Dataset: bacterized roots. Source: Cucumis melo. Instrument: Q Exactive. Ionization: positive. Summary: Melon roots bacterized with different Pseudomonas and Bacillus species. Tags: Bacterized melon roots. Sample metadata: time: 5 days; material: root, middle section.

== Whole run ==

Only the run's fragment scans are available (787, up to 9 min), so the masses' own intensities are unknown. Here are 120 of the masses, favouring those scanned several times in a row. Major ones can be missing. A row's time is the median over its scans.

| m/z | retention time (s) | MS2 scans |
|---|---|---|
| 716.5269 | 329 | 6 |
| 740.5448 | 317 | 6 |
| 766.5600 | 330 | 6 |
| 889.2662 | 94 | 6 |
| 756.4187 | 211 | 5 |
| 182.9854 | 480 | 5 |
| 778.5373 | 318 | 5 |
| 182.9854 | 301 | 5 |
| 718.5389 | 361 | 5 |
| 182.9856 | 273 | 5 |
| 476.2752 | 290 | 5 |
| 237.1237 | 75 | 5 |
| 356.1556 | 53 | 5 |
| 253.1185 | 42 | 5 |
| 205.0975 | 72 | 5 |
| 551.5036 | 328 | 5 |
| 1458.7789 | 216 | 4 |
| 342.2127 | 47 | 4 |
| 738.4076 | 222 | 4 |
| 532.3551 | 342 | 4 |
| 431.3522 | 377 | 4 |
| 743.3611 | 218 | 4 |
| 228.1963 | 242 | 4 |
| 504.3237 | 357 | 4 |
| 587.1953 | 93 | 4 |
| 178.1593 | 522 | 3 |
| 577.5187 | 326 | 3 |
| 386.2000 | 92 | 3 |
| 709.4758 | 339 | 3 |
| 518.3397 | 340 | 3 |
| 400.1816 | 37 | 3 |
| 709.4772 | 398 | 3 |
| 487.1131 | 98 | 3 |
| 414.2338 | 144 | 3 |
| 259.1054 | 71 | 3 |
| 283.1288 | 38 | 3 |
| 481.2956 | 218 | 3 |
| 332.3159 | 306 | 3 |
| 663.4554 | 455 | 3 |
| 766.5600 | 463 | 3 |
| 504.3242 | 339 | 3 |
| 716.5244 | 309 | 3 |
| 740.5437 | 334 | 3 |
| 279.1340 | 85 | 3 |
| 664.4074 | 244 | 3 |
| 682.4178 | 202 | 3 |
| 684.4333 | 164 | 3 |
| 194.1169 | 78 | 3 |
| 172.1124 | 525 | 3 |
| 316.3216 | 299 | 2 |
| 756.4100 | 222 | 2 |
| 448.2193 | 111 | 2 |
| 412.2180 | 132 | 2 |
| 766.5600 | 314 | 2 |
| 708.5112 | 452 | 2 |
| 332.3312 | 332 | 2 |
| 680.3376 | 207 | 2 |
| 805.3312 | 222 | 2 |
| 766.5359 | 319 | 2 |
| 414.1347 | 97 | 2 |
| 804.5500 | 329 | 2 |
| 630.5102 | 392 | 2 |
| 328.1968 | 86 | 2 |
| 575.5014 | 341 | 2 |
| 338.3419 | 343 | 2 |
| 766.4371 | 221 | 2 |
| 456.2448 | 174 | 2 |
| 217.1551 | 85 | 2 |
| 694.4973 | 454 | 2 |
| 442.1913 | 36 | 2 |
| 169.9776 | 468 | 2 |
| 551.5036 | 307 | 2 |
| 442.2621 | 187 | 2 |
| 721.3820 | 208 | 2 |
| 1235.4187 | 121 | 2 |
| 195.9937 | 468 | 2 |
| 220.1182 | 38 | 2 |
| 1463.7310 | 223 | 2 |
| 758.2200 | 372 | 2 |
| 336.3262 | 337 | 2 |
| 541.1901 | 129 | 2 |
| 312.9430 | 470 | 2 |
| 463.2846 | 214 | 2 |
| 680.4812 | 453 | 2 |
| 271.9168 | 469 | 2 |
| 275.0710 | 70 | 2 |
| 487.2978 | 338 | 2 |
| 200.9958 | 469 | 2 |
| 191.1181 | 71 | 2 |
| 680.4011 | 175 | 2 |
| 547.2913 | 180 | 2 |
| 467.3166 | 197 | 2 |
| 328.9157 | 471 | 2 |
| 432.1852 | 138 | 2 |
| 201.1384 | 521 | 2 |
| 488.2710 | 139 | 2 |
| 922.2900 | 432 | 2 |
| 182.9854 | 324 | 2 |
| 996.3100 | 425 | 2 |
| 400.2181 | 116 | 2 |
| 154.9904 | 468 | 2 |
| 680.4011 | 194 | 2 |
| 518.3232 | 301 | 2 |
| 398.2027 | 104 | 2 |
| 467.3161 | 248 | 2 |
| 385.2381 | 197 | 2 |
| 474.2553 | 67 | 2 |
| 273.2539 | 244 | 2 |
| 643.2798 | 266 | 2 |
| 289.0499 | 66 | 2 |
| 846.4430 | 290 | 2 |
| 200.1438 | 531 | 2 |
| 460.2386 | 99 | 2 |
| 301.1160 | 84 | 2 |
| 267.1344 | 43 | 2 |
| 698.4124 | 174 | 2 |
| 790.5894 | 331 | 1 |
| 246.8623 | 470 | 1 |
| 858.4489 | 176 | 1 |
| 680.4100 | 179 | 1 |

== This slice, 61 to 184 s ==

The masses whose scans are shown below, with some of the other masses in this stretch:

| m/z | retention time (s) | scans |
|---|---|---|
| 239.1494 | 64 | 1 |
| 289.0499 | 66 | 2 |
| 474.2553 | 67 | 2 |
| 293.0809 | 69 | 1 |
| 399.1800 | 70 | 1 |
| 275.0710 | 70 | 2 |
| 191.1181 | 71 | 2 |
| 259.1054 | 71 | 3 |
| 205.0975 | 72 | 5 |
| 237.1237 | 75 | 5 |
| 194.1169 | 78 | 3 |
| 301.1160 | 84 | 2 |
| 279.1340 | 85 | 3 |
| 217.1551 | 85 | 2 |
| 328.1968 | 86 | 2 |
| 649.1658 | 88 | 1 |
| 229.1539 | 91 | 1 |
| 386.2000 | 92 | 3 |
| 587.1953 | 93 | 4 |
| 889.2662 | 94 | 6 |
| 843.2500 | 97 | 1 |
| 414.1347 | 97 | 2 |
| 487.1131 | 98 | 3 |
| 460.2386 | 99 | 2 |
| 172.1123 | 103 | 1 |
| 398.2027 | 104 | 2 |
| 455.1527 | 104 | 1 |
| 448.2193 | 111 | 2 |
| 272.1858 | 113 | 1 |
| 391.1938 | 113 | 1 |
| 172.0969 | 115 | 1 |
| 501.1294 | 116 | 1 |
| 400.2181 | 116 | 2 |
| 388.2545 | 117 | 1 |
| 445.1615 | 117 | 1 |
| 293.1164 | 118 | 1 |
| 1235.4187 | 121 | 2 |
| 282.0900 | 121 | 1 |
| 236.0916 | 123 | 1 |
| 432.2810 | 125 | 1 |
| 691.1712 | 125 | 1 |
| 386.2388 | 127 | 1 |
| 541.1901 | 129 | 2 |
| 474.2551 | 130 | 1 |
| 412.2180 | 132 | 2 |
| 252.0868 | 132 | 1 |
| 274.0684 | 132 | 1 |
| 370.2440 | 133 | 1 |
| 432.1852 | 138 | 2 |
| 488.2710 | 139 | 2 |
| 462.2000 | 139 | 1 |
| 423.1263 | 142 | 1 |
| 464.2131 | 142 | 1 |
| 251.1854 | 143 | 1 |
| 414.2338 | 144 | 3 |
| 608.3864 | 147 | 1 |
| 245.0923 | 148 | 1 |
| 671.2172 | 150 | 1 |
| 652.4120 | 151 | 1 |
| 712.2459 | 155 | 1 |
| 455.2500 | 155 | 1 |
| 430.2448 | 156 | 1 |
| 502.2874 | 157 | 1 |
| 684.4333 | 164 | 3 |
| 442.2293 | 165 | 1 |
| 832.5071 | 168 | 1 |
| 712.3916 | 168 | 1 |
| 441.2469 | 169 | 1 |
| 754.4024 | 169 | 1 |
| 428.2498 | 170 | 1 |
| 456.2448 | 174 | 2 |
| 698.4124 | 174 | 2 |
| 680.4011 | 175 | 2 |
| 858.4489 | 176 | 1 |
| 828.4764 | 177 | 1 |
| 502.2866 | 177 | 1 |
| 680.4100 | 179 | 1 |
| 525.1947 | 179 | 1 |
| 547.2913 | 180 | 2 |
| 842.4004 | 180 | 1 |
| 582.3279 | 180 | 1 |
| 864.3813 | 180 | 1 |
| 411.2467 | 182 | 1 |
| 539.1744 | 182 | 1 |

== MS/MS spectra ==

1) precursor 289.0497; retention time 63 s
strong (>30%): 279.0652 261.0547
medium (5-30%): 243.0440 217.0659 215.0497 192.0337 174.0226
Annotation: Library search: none. No formula scored well. Precursor loses CO to 261.0547, C2H2O3 to 215.0497.

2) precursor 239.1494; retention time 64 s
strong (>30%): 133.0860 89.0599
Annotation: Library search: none. Tentative formulas, best first: C10H23O6+, score 0.87. The first would be C10H22O6 as [M+H]+. Under C10H23O6+: assigned ions: 133.0860 C6H13O3+, 89.0599 C4H9O2+.

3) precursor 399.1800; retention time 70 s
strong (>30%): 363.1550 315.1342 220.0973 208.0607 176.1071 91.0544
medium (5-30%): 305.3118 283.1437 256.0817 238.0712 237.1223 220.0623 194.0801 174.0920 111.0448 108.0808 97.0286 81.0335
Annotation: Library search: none. No formula scored well. Low-mass fragments fit 111.0448 C6H7O2+, 108.0808 C7H10N+, 97.0286 C5H5O2+, 91.0544 C7H7+, 81.0335 C5H5O+.

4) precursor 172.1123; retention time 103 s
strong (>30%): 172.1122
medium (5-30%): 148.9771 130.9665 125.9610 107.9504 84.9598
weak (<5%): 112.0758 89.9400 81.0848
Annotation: Likely inorganic or metal-containing ion.

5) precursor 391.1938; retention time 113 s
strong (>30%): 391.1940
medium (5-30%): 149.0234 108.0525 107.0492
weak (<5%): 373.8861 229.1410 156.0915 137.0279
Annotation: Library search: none. No formula scored well. Precursor loses C6H10O5 to 229.1410. Low-mass fragments fit 107.0492 C7H7O+.

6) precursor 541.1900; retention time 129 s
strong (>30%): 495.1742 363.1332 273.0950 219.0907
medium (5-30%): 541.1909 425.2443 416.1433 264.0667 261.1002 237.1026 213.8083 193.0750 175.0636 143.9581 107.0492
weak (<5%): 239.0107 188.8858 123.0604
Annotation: Composition C23H34NaO13+; not identified further. A better scan would help confirm this. Much of the strong signal is not assigned to this ion.

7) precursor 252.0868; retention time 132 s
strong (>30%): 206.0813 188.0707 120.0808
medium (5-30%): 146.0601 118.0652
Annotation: [M+H]+ of C12H13NO5, probably n-carboxyacetyl-d-phenylalanine, O=C(O)CC(=O)NC(Cc1ccccc1)C(=O)O. Likely class: Carboxylic acids and derivatives.
Ranked candidates for C12H13NO5 [M+H]+: n-carboxyacetyl-d-phenylalanine, O=C(O)CC(=O)NC(Cc1ccccc1)C(=O)O: 0.75 | none of these: 0.25
Peak assignments: 118.0652: C8H8N+ | 120.0808: C8H10N+ phenylalanine immonium | 146.0601: C9H8NO+ | 188.0707: C11H10NO2+ | 206.0813: C11H12NO3+

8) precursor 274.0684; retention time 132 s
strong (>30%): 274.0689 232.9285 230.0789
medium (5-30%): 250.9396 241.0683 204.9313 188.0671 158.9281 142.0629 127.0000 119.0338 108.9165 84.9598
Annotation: Comes out with scan 7, and the two masses fit one molecule, C12H13NO5, as [M+H]+ there and [M+Na]+ here. [M+Na]+ of C12H13NO5; best candidate, uncertain: n-carboxyacetyl-d-phenylalanine, O=C(O)CC(=O)NC(Cc1ccccc1)C(=O)O.
Ranked candidates for C12H13NO5 [M+Na]+: n-carboxyacetyl-d-phenylalanine, O=C(O)CC(=O)NC(Cc1ccccc1)C(=O)O: 0.67 | none of these: 0.33
Peak assignments: 119.0338: C4H7O4+ | 127.0000: C3H4NaO4+ | 142.0629: C8H9NNa+ | 230.0789: C11H13NNaO3+ | 274.0689: C12H13NNaO5+ precursor

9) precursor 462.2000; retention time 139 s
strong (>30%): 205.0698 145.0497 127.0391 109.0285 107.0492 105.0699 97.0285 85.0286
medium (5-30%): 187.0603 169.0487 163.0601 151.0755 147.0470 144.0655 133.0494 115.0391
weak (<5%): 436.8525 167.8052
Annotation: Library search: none. No formula scored well. Low-mass fragments fit 144.0655 C6H10NO3+, 127.0391 C6H7O3+, 115.0391 C5H7O3+, 109.0285 C6H5O2+, 107.0492 C7H7O+, 105.0699 C8H9+, 97.0285 C5H5O2+, 85.0286 C4H5O2+.

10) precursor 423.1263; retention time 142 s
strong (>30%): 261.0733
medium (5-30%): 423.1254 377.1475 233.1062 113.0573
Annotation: C18H24NaO10+; most likely C18H24O10 as [M+Na]+. No structure assigned. Another ion of the same compound would help confirm this.
Peak assignments: 113.0573: C4H10NaO2+ | 261.0733: C12H14NaO5+ | 423.1254: C18H24NaO10+ precursor

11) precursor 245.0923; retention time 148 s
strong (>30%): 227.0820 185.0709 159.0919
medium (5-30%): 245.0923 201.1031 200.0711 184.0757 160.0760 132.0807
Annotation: Composition C13H13N2O3+; not identified further.
Peak assignments: 132.0807: C9H10N+ | 159.0919: C10H11N2+ | 160.0760: C10H10NO+ | 184.0757: C12H10NO+ | 185.0709: C11H9N2O+ | 200.0711: C12H10NO2+ | 201.1031: C12H13N2O+ | 227.0820: C13H11N2O2+ | 245.0923: C13H13N2O3+ precursor

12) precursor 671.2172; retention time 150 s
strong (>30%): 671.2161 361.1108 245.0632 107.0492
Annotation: C28H40NaO17+; most likely C28H40O17 as [M+Na]+. No structure assigned.
Peak assignments: 107.0492: C7H7O+ | 245.0632: C8H14NaO7+ | 361.1108: C13H22NaO10+ | 671.2161: C28H40NaO17+ precursor

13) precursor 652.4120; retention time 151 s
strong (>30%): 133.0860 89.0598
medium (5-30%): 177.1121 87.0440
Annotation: [M+NH4]+ of C28H58O15, probably HO-PEG14-OH, OCCOCCOCCOCCOCCOCCOCCOCCOCCOCCOCCOCCOCCOCCO. Likely class: Organooxygen compounds.
Ranked candidates for C28H58O15 [M+NH4]+: HO-PEG14-OH, OCCOCCOCCOCCOCCOCCOCCOCCOCCOCCOCCOCCOCCOCCO: 0.86 | none of these: 0.14
Peak assignments: 87.0440: C4H7O2+ | 89.0598: C4H9O2+ (*CCOCCO) | 133.0860: C6H13O3+ (*CCOCCOCCO) | 177.1121: C8H17O4+ (*CCOCCOCCOCCO)

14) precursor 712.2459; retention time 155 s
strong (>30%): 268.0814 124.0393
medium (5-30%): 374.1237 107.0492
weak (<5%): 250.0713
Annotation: Formula only (level 4): ion C32H42NO17+; adduct uncertain.
Peak assignments: 107.0492: C7H7O+ | 250.0713: C12H12NO5+ | 268.0814: C12H14NO6+ | 374.1237: C19H20NO7+

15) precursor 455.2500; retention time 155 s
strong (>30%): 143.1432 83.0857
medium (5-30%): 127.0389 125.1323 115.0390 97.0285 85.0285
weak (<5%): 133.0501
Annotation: Composition C20H39O11+; not identified further.
Peak assignments: 83.0857: C6H11+ | 85.0285: C4H5O2+ | 97.0285: C5H5O2+ | 115.0390: C5H7O3+ | 125.1323: C9H17+ | 127.0389: C6H7O3+ | 133.0501: C5H9O4+ | 143.1432: C9H19O+

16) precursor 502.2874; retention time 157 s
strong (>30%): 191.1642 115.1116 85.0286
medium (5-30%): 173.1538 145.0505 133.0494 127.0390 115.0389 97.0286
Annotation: C21H44NO12+; most likely C21H40O12 as [M+NH4]+. No structure assigned.
Peak assignments: 85.0286: C4H5O2+ | 97.0286: C5H5O2+ | 115.0389: C5H7O3+ | 115.1116: C7H15O+ | 127.0390: C6H7O3+ | 133.0494: C5H9O4+ | 145.0505: C6H9O4+ | 173.1538: C10H21O2+ | 191.1642: C10H23O3+

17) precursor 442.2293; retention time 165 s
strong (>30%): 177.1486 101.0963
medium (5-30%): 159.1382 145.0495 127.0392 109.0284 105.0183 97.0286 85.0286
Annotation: C18H36NO11+; most likely C18H32O11 as [M+NH4]+. No structure assigned.
Peak assignments: 85.0286: C4H5O2+ | 97.0286: C5H5O2+ | 101.0963: C6H13O+ | 105.0183: C3H5O4+ | 109.0284: C6H5O2+ | 127.0392: C6H7O3+ | 145.0495: C6H9O4+ | 159.1382: C9H19O2+ | 177.1486: C9H21O3+

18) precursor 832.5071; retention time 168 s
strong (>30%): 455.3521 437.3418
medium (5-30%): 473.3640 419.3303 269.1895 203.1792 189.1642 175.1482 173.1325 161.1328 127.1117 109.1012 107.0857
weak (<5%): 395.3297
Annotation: C42H74NO15+; most likely C42H70O15 as [M+NH4]+. No structure assigned. Likely class: Steroids and steroid derivatives.
Peak assignments: 107.0857: C8H11+ | 109.1012: C8H13+ | 127.1117: C8H15O+ | 161.1328: C12H17+ | 173.1325: C13H17+ | 175.1482: C13H19+ | 189.1642: C14H21+ | 203.1792: C15H23+ | 269.1895: C19H25O+ | 395.3297: C28H43O+ | 419.3303: C30H43O+ | 437.3418: C30H45O2+ | 455.3521: C30H47O3+ | 473.3640: C30H49O4+

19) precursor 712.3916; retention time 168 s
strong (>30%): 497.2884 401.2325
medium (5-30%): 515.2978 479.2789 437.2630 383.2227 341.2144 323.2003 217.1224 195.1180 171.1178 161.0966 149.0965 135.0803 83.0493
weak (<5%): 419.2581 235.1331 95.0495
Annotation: C36H58NO13+; most likely C36H54O13 as [M+NH4]+. No structure assigned. Likely class: Steroids and steroid derivatives.
Peak assignments: 83.0493: C5H7O+ | 95.0495: C6H7O+ | 135.0803: C9H11O+ | 149.0965: C10H13O+ | 161.0966: C11H13O+ | 171.1178: C13H15+ | 217.1224: C14H17O2+ | 235.1331: C14H19O3+ | 323.2003: C22H27O2+ | 383.2227: C24H31O4+ | 401.2325: C24H33O5+

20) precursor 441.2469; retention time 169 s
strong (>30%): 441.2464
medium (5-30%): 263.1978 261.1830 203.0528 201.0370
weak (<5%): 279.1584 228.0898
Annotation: C21H38NaO8+; most likely C21H38O8 as [M+Na]+. No structure assigned.
Peak assignments: 201.0370: C6H10NaO6+ | 203.0528: C6H12NaO6+ | 261.1830: C15H26NaO2+ | 263.1978: C15H28NaO2+ | 441.2464: C21H38NaO8+ precursor

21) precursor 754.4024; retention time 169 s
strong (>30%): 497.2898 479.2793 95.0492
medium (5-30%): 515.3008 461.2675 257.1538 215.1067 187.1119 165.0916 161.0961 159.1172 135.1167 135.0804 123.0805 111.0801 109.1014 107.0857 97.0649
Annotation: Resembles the [M+NH4]+ spectrum of a known compound (CC(=O)OC(C)(C)C=CC(=O)C(C)(O)C1C(O)CC2(C)C3CC=C4C(C=C(OC5OC(CO)C(O)C(O)C5O)C(=O)C4(C)C)C3(C)C(=O)CC12C, m/z 736.3903); the precursor differs by +H2O. That gives C38H60NO14+. The scaffold is a hypothesis.
Peak assignments: 95.0492: C6H7O+ | 97.0649: C6H9O+ | 107.0857: C8H11+ | 109.1014: C8H13+ | 111.0801: C7H11O+ | 123.0805: C8H11O+ | 135.0804: C9H11O+ | 159.1172: C12H15+ | 161.0961: C11H13O+ | 165.0916: C10H13O2+ | 187.1119: C13H15O+ | 497.2898: C30H41O6+ | 515.3008: C30H43O7+

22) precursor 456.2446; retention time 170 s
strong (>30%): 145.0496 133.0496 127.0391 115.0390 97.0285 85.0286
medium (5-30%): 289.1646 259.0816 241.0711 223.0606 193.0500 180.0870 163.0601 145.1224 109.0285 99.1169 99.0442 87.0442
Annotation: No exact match. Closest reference: 3-Hexenylvicianoside, CCC=CCCOC1OC(COC2OCC(O)C(O)C2O)C(O)C(O)C1O ([M+NH4]+ 412.2177), shifted by +44.0262 (+C2H4O). That gives C19H34O11 ([M+NH4]+). Treat the relationship as a lead only.
Peak assignments: 85.0286: C4H5O2+ | 97.0285: C5H5O2+ | 99.0442: C5H7O2+ | 109.0285: C6H5O2+ | 115.0390: C5H7O3+ | 127.0391: C6H7O3+ | 133.0496: C5H9O4+ | 145.0496: C6H9O4+ | 145.1224: C8H17O2+ | 163.0601: C6H11O5+ | 193.0500: C10H9O4+ | 223.0606: C11H11O5+ | 241.0711: C11H13O6+ | 289.1646: C14H25O6+

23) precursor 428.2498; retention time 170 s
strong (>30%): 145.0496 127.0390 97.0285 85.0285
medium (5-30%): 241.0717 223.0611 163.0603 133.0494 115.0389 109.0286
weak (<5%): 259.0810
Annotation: C18H38NO10+; most likely C18H34O10 as [M+NH4]+. No structure assigned. Likely class: Fatty Acyls.
Peak assignments: 85.0285: C4H5O2+ | 97.0285: C5H5O2+ | 109.0286: C6H5O2+ | 115.0389: C5H7O3+ | 127.0390: C6H7O3+ | 133.0494: C5H9O4+ | 145.0496: C6H9O4+ | 163.0603: C6H11O5+ | 223.0611: C11H11O5+

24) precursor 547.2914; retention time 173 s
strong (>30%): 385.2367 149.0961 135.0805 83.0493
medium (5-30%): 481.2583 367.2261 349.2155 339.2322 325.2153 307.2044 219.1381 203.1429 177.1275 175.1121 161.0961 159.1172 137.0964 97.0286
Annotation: Composition C30H43O9+; not identified further. Likely class: Steroids and steroid derivatives.
Peak assignments: 83.0493: C5H7O+ | 97.0286: C5H5O2+ | 135.0805: C9H11O+ | 137.0964: C9H13O+ | 149.0961: C10H13O+ | 159.1172: C12H15+ | 161.0961: C11H13O+ | 175.1121: C12H15O+ | 177.1275: C12H17O+ | 203.1429: C14H19O+ | 219.1381: C14H19O2+ | 307.2044: C22H27O+ | 325.2153: C22H29O2+ | 339.2322: C23H31O2+ | 349.2155: C24H29O2+ | 367.2261: C24H31O3+ | 385.2367: C24H33O4+ | 481.2583: C29H37O6+

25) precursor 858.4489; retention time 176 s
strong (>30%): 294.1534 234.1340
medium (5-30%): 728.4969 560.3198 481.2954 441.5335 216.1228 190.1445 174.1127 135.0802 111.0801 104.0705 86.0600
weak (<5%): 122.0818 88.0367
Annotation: Composition C42H68NO17+; not identified further. A better scan would help confirm this.
Peak assignments: 86.0600: C4H8NO+ | 104.0705: C4H10NO2+ | 111.0801: C7H11O+ | 122.0818: C4H12NO3+ | 135.0802: C9H11O+ | 174.1127: C8H16NO3+ | 190.1445: C9H20NO3+ | 216.1228: C10H18NO4+ | 234.1340: C10H20NO5+ | 481.2954: C30H41O5+

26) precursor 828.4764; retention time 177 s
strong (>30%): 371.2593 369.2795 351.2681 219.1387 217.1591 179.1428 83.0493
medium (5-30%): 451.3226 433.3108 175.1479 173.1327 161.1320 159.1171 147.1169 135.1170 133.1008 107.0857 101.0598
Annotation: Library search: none. No formula scored well. Low-mass fragments fit 173.1327 C13H17+, 161.1320 C12H17+, 159.1171 C12H15+, 147.1169 C11H15+, 135.1170 C10H15+, 133.1008 C10H13+, 107.0857 C8H11+, 101.0598 C5H9O2+, 83.0493 C5H7O+.

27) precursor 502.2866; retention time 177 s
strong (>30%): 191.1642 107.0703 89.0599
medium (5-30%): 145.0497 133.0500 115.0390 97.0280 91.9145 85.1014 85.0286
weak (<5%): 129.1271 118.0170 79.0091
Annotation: C21H44NO12+; most likely C21H40O12 as [M+NH4]+. No structure assigned. Likely class: Organooxygen compounds.
Peak assignments: 85.0286: C4H5O2+ | 85.1014: C6H13+ | 89.0599: C4H9O2+ | 97.0280: C5H5O2+ | 107.0703: C4H11O3+ | 115.0390: C5H7O3+ | 129.1271: C8H17O+ | 133.0500: C5H9O4+ | 145.0497: C6H9O4+ | 191.1642: C10H23O3+

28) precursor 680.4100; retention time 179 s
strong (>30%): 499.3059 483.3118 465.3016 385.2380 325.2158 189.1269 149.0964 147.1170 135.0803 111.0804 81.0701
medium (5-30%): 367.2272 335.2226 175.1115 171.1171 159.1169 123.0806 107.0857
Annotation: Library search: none. No formula scored well. Low-mass fragments fit 171.1171 C13H15+, 159.1169 C12H15+, 149.0964 C10H13O+, 147.1170 C11H15+, 123.0806 C8H11O+, 111.0804 C7H11O+, 107.0857 C8H11+, 81.0701 C6H9+.

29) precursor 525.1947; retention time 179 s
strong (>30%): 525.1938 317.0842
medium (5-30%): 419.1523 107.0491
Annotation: C23H34NaO12+; most likely C23H34O12 as [M+Na]+. No structure assigned.
Peak assignments: 107.0491: C7H7O+ | 317.0842: C11H18NaO9+ | 419.1523: C16H28NaO11+ | 525.1938: C23H34NaO12+ precursor

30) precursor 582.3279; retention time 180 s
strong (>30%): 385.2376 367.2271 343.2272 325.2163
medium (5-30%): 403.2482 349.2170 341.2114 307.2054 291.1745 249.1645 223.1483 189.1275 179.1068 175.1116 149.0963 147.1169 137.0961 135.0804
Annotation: Tentatively CC(=O)C1C(O)CC2(C)C3CC=C4C(CC(OC5OC(CO)C(O)C(O)C5O)C(=O)C4(C)C)C3(C)C(=O)CC12C or a related isomer (C30H44O10, [M+NH4]+).
Ranked candidates for C30H44O10 [M+NH4]+: CC(=O)C1C(O)CC2(C)C3CC=C4C(CC(OC5OC(CO)C(O)C(O)C5O)C(=O)C4(C)C)C3(C)C(=O)CC12C: 0.39 | none of these: 0.61
Peak assignments: 135.0804: C9H11O+ | 137.0961: C9H13O+ | 147.1169: C11H15+ | 149.0963: C10H13O+ | 175.1116: C12H15O+ | 179.1068: C11H15O2+ | 189.1275: C13H17O+ | 223.1483: C17H19+ | 249.1645: C19H21+ | 291.1745: C21H23O+ | 307.2054: C22H27O+ | 325.2163: C22H29O2+ | 341.2114: C22H29O3+ | 343.2272: C22H31O3+ | 385.2376: C24H33O4+ | 403.2482: C24H35O5+

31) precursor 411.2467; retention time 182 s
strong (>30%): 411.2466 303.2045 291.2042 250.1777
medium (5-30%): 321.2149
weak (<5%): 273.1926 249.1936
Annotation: Best ion formula, uncertain: C19H36N2NaO6+.
Peak assignments: 249.1936: C13H26N2NaO+ | 250.1777: C13H25NNaO2+ | 273.1926: C15H26N2NaO+ | 291.2042: C15H28N2NaO2+ | 303.2045: C16H28N2NaO2+ | 321.2149: C16H30N2NaO3+ | 411.2466: C19H36N2NaO6+ precursor

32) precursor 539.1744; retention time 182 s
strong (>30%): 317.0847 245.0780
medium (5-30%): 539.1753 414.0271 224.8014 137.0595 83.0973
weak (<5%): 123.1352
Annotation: C23H32NaO13+; most likely C23H32O13 as [M+Na]+. No structure assigned.
Peak assignments: 137.0595: C8H9O2+ | 245.0780: C12H14NaO4+ | 317.0847: C11H18NaO9+ | 539.1753: C23H32NaO13+ precursor

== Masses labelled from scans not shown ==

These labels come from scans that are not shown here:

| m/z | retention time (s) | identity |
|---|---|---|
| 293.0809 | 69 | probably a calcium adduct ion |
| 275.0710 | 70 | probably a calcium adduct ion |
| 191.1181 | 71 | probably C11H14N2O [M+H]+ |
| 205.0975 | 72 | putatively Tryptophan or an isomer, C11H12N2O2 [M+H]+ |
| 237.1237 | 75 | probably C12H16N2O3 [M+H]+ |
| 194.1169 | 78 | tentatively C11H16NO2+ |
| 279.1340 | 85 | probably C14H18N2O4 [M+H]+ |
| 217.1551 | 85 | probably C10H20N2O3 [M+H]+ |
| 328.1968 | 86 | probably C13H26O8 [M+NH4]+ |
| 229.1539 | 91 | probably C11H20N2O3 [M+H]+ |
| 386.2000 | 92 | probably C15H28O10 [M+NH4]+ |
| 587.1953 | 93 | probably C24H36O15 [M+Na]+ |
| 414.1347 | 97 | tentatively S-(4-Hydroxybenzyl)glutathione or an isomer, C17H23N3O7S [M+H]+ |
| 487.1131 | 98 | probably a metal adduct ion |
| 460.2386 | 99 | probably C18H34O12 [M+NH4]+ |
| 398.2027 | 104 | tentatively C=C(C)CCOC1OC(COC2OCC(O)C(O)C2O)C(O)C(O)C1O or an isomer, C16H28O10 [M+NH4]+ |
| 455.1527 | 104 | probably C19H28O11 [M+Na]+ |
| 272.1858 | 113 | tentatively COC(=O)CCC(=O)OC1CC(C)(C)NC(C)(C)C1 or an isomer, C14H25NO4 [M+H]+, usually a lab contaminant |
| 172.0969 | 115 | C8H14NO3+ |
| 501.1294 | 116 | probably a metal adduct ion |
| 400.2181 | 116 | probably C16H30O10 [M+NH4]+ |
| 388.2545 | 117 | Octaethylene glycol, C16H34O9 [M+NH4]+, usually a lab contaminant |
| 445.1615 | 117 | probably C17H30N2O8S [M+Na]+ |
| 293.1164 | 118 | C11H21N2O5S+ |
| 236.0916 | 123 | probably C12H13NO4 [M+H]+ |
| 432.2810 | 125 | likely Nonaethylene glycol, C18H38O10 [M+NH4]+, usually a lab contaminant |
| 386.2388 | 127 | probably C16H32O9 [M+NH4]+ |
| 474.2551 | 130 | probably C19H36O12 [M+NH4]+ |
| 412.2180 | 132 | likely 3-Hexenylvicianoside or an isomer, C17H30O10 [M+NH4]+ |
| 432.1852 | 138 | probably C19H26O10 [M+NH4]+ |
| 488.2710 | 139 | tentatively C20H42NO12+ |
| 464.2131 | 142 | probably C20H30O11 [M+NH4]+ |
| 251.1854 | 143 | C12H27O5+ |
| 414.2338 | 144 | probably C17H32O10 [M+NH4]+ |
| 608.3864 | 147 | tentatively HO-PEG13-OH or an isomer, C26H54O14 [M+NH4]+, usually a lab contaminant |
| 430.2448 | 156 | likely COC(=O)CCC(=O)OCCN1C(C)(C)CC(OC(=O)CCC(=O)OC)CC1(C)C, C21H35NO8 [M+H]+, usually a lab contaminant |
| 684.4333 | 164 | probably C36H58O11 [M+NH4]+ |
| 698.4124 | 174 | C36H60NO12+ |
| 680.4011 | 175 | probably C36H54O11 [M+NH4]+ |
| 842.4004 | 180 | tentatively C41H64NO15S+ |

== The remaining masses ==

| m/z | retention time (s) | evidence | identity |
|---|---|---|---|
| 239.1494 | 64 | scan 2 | not assigned |
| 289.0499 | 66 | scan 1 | not assigned |
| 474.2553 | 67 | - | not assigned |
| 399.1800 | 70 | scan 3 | not assigned |
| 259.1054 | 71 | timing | probably [M+Na]+ of the molecule that gives 237.1237 (C12H16N2O3) |
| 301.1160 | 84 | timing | probably [M+Na]+ of the molecule that gives 279.1340 (C14H18N2O4) |
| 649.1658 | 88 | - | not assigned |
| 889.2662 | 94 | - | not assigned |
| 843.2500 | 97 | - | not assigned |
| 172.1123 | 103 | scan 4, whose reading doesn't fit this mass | not assigned |
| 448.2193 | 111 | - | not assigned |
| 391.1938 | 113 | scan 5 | not assigned |
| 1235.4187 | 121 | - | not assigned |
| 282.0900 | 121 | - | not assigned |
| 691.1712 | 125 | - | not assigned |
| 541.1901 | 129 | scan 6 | probably C23H34NaO13+ (the spectrum may be mixed) |
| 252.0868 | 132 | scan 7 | likely n-carboxyacetyl-d-phenylalanine, C12H13NO5 [M+H]+ |
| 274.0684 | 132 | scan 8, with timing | probably [M+Na]+ of the molecule that gives 252.0868 (likely n-carboxyacetyl-d-phenylalanine) |
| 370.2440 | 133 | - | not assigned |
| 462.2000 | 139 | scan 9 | not assigned |
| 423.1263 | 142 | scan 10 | probably C18H24O10 [M+Na]+ |
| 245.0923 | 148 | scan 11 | C13H13N2O3+ |
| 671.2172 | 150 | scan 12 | probably C28H40O17 [M+Na]+ |
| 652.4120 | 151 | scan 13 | likely HO-PEG14-OH, C28H58O15 [M+NH4]+, usually a lab contaminant |
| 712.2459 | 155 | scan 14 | C32H42NO17+ |
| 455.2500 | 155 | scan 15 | C20H39O11+ |
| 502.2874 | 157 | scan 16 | probably C21H40O12 [M+NH4]+ |
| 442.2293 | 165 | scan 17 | probably C18H32O11 [M+NH4]+ |
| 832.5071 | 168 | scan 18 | probably C42H70O15 [M+NH4]+ |
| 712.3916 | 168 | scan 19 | probably C36H54O13 [M+NH4]+ |
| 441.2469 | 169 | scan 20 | probably C21H38O8 [M+Na]+ |
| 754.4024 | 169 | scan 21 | C38H60NO14+ |
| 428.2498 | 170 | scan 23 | probably C18H34O10 [M+NH4]+ |
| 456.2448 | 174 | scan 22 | probably C19H34O11 [M+NH4]+ |
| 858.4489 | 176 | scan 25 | probably C42H68NO17+ |
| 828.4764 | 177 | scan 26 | not assigned |
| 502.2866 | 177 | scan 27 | probably C21H40O12 [M+NH4]+ |
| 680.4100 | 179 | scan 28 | not assigned |
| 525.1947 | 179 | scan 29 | probably C23H34O12 [M+Na]+ |
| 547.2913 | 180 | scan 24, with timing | probably [M+H-H2O]+ of the molecule that gives 582.3279 (C30H44O10) |
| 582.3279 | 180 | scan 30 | tentatively CC(=O)C1C(O)CC2(C)C3CC=C4C(CC(OC5OC(CO)C(O)C(O)C5O)C(=O)C4(C)C)C3(C)C(=O)CC12C or an isomer, C30H44O10 [M+NH4]+ |
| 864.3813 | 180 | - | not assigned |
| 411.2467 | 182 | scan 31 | tentatively C19H36N2NaO6+ |
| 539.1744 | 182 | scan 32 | probably C23H32O13 [M+Na]+ |

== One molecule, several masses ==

- At 75 s, 2 masses probably come from one molecule, C12H16N2O3: 237.1237 [M+H]+ and 259.1054 [M+Na]+.
- At 85 s, 2 masses probably come from one molecule, C14H18N2O4: 279.1340 [M+H]+ and 301.1160 [M+Na]+.
- At 132 s, 2 masses probably come from one molecule, likely n-carboxyacetyl-d-phenylalanine (C12H13NO5): 252.0868 [M+H]+ and 274.0684 [M+Na]+.
- At 180 s, 2 masses probably come from one molecule, tentatively CC(=O)C1C(O)CC2(C)C3CC=C4C(CC(OC5OC(CO)C(O)C(O)C5O)C(=O)C4(C)C)C3(C)C(=O)CC12C or an isomer (C30H44O10): 582.3279 [M+NH4]+ and 547.2913 [M+H-H2O]+.